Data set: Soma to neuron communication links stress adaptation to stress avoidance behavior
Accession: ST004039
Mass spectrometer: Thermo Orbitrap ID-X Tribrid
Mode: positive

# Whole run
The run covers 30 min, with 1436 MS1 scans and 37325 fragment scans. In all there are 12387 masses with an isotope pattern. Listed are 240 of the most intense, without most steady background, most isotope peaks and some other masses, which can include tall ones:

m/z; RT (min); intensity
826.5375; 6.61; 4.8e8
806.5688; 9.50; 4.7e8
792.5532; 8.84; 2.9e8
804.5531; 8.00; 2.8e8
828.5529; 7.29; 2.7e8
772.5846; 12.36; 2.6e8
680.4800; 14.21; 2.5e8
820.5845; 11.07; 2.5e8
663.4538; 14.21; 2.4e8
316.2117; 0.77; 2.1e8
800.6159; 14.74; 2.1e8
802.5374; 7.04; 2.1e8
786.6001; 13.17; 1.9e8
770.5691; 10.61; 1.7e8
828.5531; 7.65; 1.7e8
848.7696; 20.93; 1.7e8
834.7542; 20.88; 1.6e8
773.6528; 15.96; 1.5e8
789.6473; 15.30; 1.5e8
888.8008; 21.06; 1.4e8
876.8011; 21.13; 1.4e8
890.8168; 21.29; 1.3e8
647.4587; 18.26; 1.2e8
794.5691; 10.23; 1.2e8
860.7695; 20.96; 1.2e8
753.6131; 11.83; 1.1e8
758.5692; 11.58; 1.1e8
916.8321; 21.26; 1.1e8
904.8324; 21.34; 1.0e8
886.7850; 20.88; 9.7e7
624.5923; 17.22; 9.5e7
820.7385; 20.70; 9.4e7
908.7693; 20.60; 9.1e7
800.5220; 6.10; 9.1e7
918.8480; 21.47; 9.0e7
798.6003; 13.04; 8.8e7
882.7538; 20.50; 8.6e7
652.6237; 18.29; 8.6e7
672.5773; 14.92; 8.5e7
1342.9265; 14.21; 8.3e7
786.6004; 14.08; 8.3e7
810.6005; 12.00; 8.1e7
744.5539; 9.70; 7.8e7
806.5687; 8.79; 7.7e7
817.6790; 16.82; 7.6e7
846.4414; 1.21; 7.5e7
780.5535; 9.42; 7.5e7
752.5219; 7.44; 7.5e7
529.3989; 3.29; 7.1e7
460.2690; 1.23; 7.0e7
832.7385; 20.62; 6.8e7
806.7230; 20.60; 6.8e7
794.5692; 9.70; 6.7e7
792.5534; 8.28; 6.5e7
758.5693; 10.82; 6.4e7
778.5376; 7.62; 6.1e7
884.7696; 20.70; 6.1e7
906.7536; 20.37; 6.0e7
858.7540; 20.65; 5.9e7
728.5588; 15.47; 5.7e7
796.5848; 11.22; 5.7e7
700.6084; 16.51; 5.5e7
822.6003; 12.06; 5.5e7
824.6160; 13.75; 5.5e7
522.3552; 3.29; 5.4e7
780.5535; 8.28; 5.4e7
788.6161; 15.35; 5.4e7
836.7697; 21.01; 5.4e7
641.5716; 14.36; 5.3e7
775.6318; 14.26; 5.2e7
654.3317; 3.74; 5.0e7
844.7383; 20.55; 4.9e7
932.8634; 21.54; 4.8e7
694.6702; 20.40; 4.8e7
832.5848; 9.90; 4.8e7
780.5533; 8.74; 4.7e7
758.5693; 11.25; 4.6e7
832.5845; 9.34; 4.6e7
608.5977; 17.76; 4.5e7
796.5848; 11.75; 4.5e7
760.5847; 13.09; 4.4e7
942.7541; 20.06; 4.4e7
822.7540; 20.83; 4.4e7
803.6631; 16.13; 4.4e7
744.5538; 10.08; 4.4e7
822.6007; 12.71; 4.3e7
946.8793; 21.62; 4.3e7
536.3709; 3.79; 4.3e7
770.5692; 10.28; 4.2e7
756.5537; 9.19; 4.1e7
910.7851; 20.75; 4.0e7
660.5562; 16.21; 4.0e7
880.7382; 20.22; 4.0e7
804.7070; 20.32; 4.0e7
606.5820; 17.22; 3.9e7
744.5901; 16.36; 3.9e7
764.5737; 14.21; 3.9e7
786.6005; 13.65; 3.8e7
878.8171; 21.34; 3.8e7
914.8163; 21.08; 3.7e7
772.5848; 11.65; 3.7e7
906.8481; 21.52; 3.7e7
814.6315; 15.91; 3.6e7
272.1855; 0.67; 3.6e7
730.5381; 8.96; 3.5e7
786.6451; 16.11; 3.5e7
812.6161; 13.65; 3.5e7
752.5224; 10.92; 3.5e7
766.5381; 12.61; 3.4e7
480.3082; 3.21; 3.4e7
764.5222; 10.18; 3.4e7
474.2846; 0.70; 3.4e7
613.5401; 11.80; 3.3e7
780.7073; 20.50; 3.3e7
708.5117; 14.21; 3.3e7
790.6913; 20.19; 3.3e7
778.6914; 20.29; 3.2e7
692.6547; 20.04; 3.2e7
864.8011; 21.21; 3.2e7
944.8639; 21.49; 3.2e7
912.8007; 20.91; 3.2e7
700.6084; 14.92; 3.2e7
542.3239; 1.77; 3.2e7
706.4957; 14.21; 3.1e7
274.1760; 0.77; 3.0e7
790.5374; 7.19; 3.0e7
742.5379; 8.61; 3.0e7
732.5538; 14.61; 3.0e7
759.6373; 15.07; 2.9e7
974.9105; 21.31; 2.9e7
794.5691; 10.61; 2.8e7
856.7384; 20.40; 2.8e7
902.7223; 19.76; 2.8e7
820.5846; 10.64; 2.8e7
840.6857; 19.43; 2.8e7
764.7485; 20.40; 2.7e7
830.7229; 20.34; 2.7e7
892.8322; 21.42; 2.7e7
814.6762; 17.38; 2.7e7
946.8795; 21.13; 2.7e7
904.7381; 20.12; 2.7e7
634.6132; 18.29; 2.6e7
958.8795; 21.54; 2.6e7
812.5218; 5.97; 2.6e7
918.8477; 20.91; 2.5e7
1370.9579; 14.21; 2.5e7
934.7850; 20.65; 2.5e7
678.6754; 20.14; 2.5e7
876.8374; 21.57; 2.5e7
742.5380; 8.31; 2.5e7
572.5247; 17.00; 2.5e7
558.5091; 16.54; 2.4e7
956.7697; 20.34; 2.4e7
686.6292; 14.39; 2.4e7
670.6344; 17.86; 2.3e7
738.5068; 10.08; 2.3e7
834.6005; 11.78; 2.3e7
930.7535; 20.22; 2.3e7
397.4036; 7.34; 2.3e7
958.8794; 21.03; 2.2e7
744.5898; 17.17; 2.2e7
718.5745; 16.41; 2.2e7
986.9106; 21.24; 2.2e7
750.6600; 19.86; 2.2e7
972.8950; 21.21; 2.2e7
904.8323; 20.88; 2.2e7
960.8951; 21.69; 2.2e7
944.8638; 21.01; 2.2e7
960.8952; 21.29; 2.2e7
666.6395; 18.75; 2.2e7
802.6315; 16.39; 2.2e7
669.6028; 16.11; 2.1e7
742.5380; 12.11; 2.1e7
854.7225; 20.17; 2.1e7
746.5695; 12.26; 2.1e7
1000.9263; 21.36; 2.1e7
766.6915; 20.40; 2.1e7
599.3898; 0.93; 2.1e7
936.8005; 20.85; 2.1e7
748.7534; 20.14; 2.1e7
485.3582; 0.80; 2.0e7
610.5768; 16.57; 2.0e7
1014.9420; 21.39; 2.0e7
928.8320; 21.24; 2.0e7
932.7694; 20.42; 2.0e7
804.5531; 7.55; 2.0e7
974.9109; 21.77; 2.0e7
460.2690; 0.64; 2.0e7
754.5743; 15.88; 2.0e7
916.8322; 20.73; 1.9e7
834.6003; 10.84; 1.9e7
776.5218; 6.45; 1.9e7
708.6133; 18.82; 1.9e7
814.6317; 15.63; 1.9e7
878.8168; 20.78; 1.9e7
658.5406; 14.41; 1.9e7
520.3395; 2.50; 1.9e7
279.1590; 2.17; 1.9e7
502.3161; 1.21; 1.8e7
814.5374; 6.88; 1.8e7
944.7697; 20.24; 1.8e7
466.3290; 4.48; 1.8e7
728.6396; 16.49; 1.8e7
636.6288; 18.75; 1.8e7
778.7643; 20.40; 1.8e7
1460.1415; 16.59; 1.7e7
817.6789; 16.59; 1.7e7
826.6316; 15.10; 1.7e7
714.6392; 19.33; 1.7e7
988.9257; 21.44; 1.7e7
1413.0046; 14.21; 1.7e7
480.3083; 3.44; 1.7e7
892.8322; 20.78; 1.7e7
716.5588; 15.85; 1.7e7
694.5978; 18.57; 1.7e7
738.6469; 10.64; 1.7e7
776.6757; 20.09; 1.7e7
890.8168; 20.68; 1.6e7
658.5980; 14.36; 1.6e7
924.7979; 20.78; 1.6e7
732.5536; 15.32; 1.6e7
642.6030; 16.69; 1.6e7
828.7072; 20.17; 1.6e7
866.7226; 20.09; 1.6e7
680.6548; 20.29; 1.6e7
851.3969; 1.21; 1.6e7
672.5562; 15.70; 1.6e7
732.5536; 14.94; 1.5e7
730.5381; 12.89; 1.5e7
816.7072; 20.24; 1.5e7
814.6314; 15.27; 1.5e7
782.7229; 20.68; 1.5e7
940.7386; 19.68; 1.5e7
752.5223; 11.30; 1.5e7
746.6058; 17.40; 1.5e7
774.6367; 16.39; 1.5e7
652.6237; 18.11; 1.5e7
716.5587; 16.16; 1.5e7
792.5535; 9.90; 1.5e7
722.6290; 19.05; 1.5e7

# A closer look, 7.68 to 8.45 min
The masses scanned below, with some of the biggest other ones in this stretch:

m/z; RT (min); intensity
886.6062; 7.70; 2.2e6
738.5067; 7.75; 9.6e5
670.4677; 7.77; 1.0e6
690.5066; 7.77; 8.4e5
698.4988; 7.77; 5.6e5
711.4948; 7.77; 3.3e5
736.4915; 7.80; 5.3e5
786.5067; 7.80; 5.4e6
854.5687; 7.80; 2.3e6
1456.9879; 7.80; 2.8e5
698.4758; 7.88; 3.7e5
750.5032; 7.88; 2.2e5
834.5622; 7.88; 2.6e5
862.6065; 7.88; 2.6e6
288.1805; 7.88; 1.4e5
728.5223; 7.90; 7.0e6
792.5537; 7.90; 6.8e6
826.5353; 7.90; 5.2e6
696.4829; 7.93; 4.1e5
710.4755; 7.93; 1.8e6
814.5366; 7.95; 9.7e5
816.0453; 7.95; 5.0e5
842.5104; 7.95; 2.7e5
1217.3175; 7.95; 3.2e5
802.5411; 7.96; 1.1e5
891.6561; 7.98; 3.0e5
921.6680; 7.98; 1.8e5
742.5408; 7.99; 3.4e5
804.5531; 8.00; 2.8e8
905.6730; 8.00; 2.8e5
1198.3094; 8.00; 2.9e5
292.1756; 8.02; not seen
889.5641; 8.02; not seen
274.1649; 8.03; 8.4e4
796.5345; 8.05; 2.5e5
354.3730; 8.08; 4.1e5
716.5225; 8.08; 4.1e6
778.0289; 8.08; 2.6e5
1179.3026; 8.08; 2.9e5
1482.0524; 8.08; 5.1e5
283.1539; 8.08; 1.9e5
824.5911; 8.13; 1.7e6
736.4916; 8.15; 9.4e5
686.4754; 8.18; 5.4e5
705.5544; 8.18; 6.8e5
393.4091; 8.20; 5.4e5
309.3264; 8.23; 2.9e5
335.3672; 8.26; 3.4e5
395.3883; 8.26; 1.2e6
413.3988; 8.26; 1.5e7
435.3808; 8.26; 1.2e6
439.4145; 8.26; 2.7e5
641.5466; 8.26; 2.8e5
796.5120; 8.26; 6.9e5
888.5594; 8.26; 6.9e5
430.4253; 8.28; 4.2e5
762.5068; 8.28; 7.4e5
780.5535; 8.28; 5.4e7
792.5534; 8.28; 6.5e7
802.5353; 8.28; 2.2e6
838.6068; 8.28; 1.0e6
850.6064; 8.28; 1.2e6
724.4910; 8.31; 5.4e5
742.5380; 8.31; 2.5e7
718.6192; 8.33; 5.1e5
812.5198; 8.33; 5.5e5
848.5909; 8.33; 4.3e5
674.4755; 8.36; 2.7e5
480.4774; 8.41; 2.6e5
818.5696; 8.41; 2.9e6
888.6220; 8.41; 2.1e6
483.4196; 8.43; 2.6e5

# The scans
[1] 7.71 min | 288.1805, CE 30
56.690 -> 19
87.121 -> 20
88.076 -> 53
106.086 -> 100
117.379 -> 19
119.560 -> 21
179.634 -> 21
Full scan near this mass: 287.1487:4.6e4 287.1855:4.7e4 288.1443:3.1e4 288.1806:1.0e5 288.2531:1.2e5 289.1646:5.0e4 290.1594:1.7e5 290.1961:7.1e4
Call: Composition C14H26NO5+; not identified further. The spectrum may be mixed.

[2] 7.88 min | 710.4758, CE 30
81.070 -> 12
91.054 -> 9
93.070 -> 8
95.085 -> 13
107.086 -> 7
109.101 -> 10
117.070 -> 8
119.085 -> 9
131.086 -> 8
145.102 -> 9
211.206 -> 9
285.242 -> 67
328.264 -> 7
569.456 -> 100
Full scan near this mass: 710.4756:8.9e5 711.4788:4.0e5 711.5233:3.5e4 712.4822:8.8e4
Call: Level 3: PE 34:5 | C39H68NO8P | [M+H]+.

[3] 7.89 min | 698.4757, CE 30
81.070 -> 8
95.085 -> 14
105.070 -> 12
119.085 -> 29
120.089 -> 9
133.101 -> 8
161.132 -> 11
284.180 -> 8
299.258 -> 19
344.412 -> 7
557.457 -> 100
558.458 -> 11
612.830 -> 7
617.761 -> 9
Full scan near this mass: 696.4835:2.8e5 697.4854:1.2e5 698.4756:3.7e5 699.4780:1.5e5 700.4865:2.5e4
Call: Level 3: PE 33:4 | C38H68NO8P | [M+H]+. Sum composition; the individual chains are not resolved.

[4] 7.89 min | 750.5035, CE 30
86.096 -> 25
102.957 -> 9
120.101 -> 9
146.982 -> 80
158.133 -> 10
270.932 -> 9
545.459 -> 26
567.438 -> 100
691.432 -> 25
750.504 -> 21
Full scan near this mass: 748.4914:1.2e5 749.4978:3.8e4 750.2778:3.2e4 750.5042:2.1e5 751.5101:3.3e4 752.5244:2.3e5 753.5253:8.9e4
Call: C40H74NNaO8P+; most likely C40H74NO8P as [M+Na]+. No structure assigned. Class: Glycerophospholipids.

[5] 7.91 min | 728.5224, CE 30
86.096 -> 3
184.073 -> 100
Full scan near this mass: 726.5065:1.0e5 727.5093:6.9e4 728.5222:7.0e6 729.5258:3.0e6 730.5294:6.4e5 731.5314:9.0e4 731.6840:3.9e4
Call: Comes out with scan 4, and the two masses fit one molecule, C40H74NO8P, as [M+Na]+ there and [M+H]+ here. [M+H]+ of PC 32:3, C40H74NO8P.

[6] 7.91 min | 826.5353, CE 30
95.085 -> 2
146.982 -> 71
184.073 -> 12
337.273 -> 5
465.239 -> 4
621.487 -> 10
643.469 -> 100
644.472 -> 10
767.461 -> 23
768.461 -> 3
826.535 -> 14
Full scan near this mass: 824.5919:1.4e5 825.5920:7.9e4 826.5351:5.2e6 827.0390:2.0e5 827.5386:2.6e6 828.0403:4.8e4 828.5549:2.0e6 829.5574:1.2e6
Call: C46H78NNaO8P+; most likely C46H78NO8P as [M+Na]+. No structure assigned. Class: Glycerophospholipids.

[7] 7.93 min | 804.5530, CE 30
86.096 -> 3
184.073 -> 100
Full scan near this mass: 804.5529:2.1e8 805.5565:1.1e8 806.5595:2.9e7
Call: [M+H]+ of PC 38:7, C46H78NO8P.

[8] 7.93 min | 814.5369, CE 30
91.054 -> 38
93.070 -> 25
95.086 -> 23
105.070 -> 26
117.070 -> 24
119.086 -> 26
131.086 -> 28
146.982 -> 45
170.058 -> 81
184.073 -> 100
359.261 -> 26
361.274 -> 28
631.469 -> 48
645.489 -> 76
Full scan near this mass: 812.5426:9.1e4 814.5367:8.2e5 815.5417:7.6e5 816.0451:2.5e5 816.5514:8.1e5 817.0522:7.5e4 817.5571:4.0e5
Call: C47H77NO8P+; most likely C47H76NO8P as [M+H]+. No structure assigned. Class: Glycerophospholipids.

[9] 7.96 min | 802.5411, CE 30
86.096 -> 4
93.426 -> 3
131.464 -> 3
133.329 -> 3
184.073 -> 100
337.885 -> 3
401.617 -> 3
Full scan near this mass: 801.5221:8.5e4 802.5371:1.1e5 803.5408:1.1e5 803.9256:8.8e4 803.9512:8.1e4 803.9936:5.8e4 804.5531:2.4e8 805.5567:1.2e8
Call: A weak lead: PC 38:7;O, C46H78NO9P, [M+H-H2O]+. A better scan would help confirm this.

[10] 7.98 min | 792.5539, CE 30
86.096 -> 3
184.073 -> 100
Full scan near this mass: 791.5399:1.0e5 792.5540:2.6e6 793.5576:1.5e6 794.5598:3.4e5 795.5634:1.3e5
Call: Tentative composition C45H79NO8P+.

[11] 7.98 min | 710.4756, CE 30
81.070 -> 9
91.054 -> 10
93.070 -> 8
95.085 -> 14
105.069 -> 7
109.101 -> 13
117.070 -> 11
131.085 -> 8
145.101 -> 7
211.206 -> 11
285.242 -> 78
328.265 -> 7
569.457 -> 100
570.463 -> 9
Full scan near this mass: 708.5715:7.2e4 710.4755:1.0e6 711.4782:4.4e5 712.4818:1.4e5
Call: Composition C39H69NO8P+; not identified further. Class: Glycerophospholipids.

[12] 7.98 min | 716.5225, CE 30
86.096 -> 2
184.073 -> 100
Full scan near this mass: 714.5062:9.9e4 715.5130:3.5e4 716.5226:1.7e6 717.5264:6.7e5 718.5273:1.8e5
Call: C39H75NO8P+; most likely C39H74NO8P as [M+H]+. No structure assigned. Class: Glycerophospholipids.

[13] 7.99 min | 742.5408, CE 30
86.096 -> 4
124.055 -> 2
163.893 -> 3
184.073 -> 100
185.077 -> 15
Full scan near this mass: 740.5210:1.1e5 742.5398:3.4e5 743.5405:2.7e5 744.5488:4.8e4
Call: Composition C41H77NO8P+; not identified further. Class: Glycerophospholipids.

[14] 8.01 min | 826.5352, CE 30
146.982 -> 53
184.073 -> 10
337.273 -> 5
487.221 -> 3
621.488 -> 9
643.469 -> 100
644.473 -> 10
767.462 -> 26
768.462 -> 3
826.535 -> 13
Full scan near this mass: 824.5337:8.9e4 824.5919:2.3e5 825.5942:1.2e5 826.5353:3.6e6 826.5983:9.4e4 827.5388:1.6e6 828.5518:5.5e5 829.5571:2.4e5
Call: C46H78NNaO8P+; most likely C46H78NO8P as [M+Na]+. No structure assigned. Class: Glycerophospholipids.

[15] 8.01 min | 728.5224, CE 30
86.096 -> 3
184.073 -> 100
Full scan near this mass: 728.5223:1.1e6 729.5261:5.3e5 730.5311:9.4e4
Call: Comes out with scan 4, and the two masses fit one molecule, C40H74NO8P, as [M+Na]+ there and [M+H]+ here. [M+H]+ of PC 32:3, C40H74NO8P.

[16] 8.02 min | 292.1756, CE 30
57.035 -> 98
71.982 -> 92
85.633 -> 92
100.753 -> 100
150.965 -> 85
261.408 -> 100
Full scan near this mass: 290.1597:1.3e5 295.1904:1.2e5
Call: Composition C13H26NO6+; not identified further. Another ion of the same compound would help confirm this. Some main peaks are unassigned, so the spectrum may be mixed.

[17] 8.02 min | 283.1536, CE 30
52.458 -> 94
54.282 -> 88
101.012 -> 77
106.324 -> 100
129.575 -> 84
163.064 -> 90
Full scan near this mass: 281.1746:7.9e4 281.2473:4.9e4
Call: Tentative composition C15H23O5+. A better scan would help confirm this. Some main peaks are unassigned, so the spectrum may be mixed.

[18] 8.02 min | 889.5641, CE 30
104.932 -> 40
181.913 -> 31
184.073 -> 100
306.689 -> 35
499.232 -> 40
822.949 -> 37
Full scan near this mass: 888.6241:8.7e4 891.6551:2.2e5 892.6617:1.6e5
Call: Tentative composition C46H83NO13P+. The selected precursor is its M+1 isotope peak.

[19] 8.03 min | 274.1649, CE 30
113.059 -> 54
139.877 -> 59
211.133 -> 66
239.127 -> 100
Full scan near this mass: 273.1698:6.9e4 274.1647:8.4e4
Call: Composition C13H24NO5+; not identified further.

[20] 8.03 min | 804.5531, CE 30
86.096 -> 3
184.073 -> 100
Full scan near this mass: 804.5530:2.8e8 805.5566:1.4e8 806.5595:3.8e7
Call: [M+H]+ of PC 38:7, C46H78NO8P.

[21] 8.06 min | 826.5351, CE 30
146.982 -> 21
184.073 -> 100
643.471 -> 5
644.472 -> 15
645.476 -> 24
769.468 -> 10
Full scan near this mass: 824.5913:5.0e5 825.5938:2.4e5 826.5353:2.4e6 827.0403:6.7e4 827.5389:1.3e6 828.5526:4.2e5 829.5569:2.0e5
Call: Composition C46H78NNaO8P+; not identified further. Class: Glycerophospholipids.

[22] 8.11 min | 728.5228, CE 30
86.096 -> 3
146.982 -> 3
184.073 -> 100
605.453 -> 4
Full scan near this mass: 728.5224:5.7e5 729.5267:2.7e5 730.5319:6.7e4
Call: This mass peaks at the same time as that of scan 4, and the two masses fit one molecule, C40H74NO8P, as [M+Na]+ there and [M+H]+ here. [M+H]+ of PC 32:3, C40H74NO8P.

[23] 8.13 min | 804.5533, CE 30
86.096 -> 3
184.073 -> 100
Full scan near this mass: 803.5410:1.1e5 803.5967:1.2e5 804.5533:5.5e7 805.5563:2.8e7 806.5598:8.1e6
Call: [M+H]+ of PC 38:7, C46H78NO8P.

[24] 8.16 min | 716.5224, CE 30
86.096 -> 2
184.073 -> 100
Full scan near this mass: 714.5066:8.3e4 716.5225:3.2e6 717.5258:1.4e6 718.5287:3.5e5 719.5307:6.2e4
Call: C39H75NO8P+; most likely C39H74NO8P as [M+H]+. No structure assigned. Class: Glycerophospholipids.

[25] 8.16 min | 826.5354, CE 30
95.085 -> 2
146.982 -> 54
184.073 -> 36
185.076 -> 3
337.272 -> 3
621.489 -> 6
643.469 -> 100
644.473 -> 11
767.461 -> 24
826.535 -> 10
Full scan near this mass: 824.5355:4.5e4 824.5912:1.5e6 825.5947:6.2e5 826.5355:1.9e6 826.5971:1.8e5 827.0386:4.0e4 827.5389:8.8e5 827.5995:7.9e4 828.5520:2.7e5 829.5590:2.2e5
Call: C46H78NNaO8P+; most likely C46H78NO8P as [M+Na]+. No structure assigned. Class: Glycerophospholipids.

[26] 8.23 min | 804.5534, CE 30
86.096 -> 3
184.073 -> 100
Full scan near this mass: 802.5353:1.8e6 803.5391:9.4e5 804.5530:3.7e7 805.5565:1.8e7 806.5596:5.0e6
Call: [M+H]+ of PC 38:7, C46H78NO8P.

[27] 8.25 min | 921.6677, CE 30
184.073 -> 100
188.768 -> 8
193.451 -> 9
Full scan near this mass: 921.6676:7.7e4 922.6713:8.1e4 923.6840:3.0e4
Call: Probably PC 44:7;O, C52H90NO9P, as [M+NH4]+. A better scan would help confirm this.

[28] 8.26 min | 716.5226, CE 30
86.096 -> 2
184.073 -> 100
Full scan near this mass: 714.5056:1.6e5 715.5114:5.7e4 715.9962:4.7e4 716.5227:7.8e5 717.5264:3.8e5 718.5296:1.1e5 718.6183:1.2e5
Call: C39H75NO8P+; most likely C39H74NO8P as [M+H]+. No structure assigned. Class: Glycerophospholipids.

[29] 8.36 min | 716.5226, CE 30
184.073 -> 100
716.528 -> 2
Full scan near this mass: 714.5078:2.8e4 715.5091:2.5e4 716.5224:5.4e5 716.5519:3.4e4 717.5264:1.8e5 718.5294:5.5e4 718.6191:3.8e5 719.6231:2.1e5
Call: C39H75NO8P+; most likely C39H74NO8P as [M+H]+. No structure assigned. Class: Glycerophospholipids.

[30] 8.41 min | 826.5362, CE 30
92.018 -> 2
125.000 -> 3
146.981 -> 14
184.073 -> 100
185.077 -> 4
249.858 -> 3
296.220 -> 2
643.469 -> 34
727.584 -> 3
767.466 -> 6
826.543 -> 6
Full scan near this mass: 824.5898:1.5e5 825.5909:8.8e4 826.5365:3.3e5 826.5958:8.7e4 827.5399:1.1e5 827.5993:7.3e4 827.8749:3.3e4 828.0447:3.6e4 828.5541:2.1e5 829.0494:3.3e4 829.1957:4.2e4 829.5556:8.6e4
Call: Composition C46H78NNaO8P+; not identified further. Class: Glycerophospholipids. A better scan would help confirm this.

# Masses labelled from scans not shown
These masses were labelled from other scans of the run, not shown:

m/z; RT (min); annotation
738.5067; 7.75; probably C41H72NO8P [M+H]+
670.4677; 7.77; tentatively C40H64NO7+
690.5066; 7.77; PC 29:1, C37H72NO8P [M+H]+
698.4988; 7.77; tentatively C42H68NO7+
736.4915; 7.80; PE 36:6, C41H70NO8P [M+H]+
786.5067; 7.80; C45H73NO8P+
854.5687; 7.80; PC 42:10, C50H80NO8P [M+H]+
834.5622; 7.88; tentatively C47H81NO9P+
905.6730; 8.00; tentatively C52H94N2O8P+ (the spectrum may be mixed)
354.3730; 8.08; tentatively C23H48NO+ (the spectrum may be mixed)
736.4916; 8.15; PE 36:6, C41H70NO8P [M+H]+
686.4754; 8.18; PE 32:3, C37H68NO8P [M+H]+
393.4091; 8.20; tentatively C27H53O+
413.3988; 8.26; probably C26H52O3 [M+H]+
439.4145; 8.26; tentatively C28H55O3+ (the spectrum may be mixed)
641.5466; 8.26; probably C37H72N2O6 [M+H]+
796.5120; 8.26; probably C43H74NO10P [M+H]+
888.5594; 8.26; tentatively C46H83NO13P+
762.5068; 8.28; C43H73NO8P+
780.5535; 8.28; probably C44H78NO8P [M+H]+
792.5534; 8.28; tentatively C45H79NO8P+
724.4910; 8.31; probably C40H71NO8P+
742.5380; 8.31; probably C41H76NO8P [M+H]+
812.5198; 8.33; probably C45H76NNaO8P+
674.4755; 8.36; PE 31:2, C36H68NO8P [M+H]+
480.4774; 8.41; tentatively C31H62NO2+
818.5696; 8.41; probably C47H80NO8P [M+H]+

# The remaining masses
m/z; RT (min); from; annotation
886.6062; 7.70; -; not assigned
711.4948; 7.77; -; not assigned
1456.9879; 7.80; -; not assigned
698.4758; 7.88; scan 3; PE 33:4, C38H68NO8P [M+H]+
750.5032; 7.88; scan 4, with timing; probably [M+Na]+ of the molecule that gives 728.5223 (PC 32:3)
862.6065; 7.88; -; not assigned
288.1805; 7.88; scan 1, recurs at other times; C14H26NO5+ (the spectrum may be mixed) (perhaps background, or a peak's tail)
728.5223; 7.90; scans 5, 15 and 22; PC 32:3, C40H74NO8P [M+H]+
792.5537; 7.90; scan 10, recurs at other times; tentatively C45H79NO8P+ (perhaps background, or a peak's tail)
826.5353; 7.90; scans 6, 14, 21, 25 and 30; probably C46H78NO8P [M+Na]+
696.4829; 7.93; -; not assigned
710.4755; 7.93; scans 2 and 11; PE 34:5, C39H68NO8P [M+H]+
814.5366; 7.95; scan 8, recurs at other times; probably C47H76NO8P [M+H]+ (perhaps background, or a peak's tail)
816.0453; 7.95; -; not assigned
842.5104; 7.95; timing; probably [M+K]+ of the molecule that gives 804.5531 (PC 38:7)
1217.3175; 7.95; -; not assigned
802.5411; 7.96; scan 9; tentatively PC 38:7;O, C46H78NO9P [M+H-H2O]+
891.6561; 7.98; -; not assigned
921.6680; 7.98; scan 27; likely PC 44:7;O, C52H90NO9P [M+NH4]+
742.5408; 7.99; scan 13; C41H77NO8P+
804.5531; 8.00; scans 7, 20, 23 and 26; PC 38:7, C46H78NO8P [M+H]+
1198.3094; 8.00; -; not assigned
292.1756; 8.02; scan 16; probably C13H26NO6+ (the spectrum may be mixed) (not in the survey scan, so doubtful)
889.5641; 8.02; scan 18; perhaps an isotope peak of C46H83NO13P+ (not in the survey scan, so doubtful)
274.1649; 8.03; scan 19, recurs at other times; C13H24NO5+ (perhaps background, or a peak's tail)
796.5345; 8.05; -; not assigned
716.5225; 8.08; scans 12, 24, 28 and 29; probably C39H74NO8P [M+H]+
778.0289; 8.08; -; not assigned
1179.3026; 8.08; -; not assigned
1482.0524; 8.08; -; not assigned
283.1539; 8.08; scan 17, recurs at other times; tentatively C15H23O5+ (the spectrum may be mixed) (perhaps background, or a peak's tail)
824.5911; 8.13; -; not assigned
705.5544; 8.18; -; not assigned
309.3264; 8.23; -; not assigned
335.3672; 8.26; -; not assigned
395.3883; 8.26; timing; probably [M+H-H2O]+ of the molecule that gives 413.3988 (C26H52O3)
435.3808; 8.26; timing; probably [M+Na]+ of the molecule that gives 413.3988 (C26H52O3)
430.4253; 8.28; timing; probably [M+NH4]+ of the molecule that gives 413.3988 (C26H52O3)
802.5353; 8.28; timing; probably [M+Na]+ of the molecule that gives 780.5535 (C44H78NO8P)
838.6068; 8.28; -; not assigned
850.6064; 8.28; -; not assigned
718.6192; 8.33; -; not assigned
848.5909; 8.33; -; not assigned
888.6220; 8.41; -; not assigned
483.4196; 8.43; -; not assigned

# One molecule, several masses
- At 7.90 min, 2 masses probably come from one molecule, PC 32:3 (C40H74NO8P): 728.5223 [M+H]+ and 750.5032 [M+Na]+.
- At 8.00 min, 2 masses probably come from one molecule, PC 38:7 (C46H78NO8P): 804.5531 [M+H]+ and 842.5104 [M+K]+.
- At 8.26 min, 4 masses probably come from one molecule, C26H52O3: 413.3988 [M+H]+, 435.3808 [M+Na]+, 430.4253 [M+NH4]+ and 395.3883 [M+H-H2O]+.
- At 8.28 min, 2 masses probably come from one molecule, C44H78NO8P: 780.5535 [M+H]+ and 802.5353 [M+Na]+.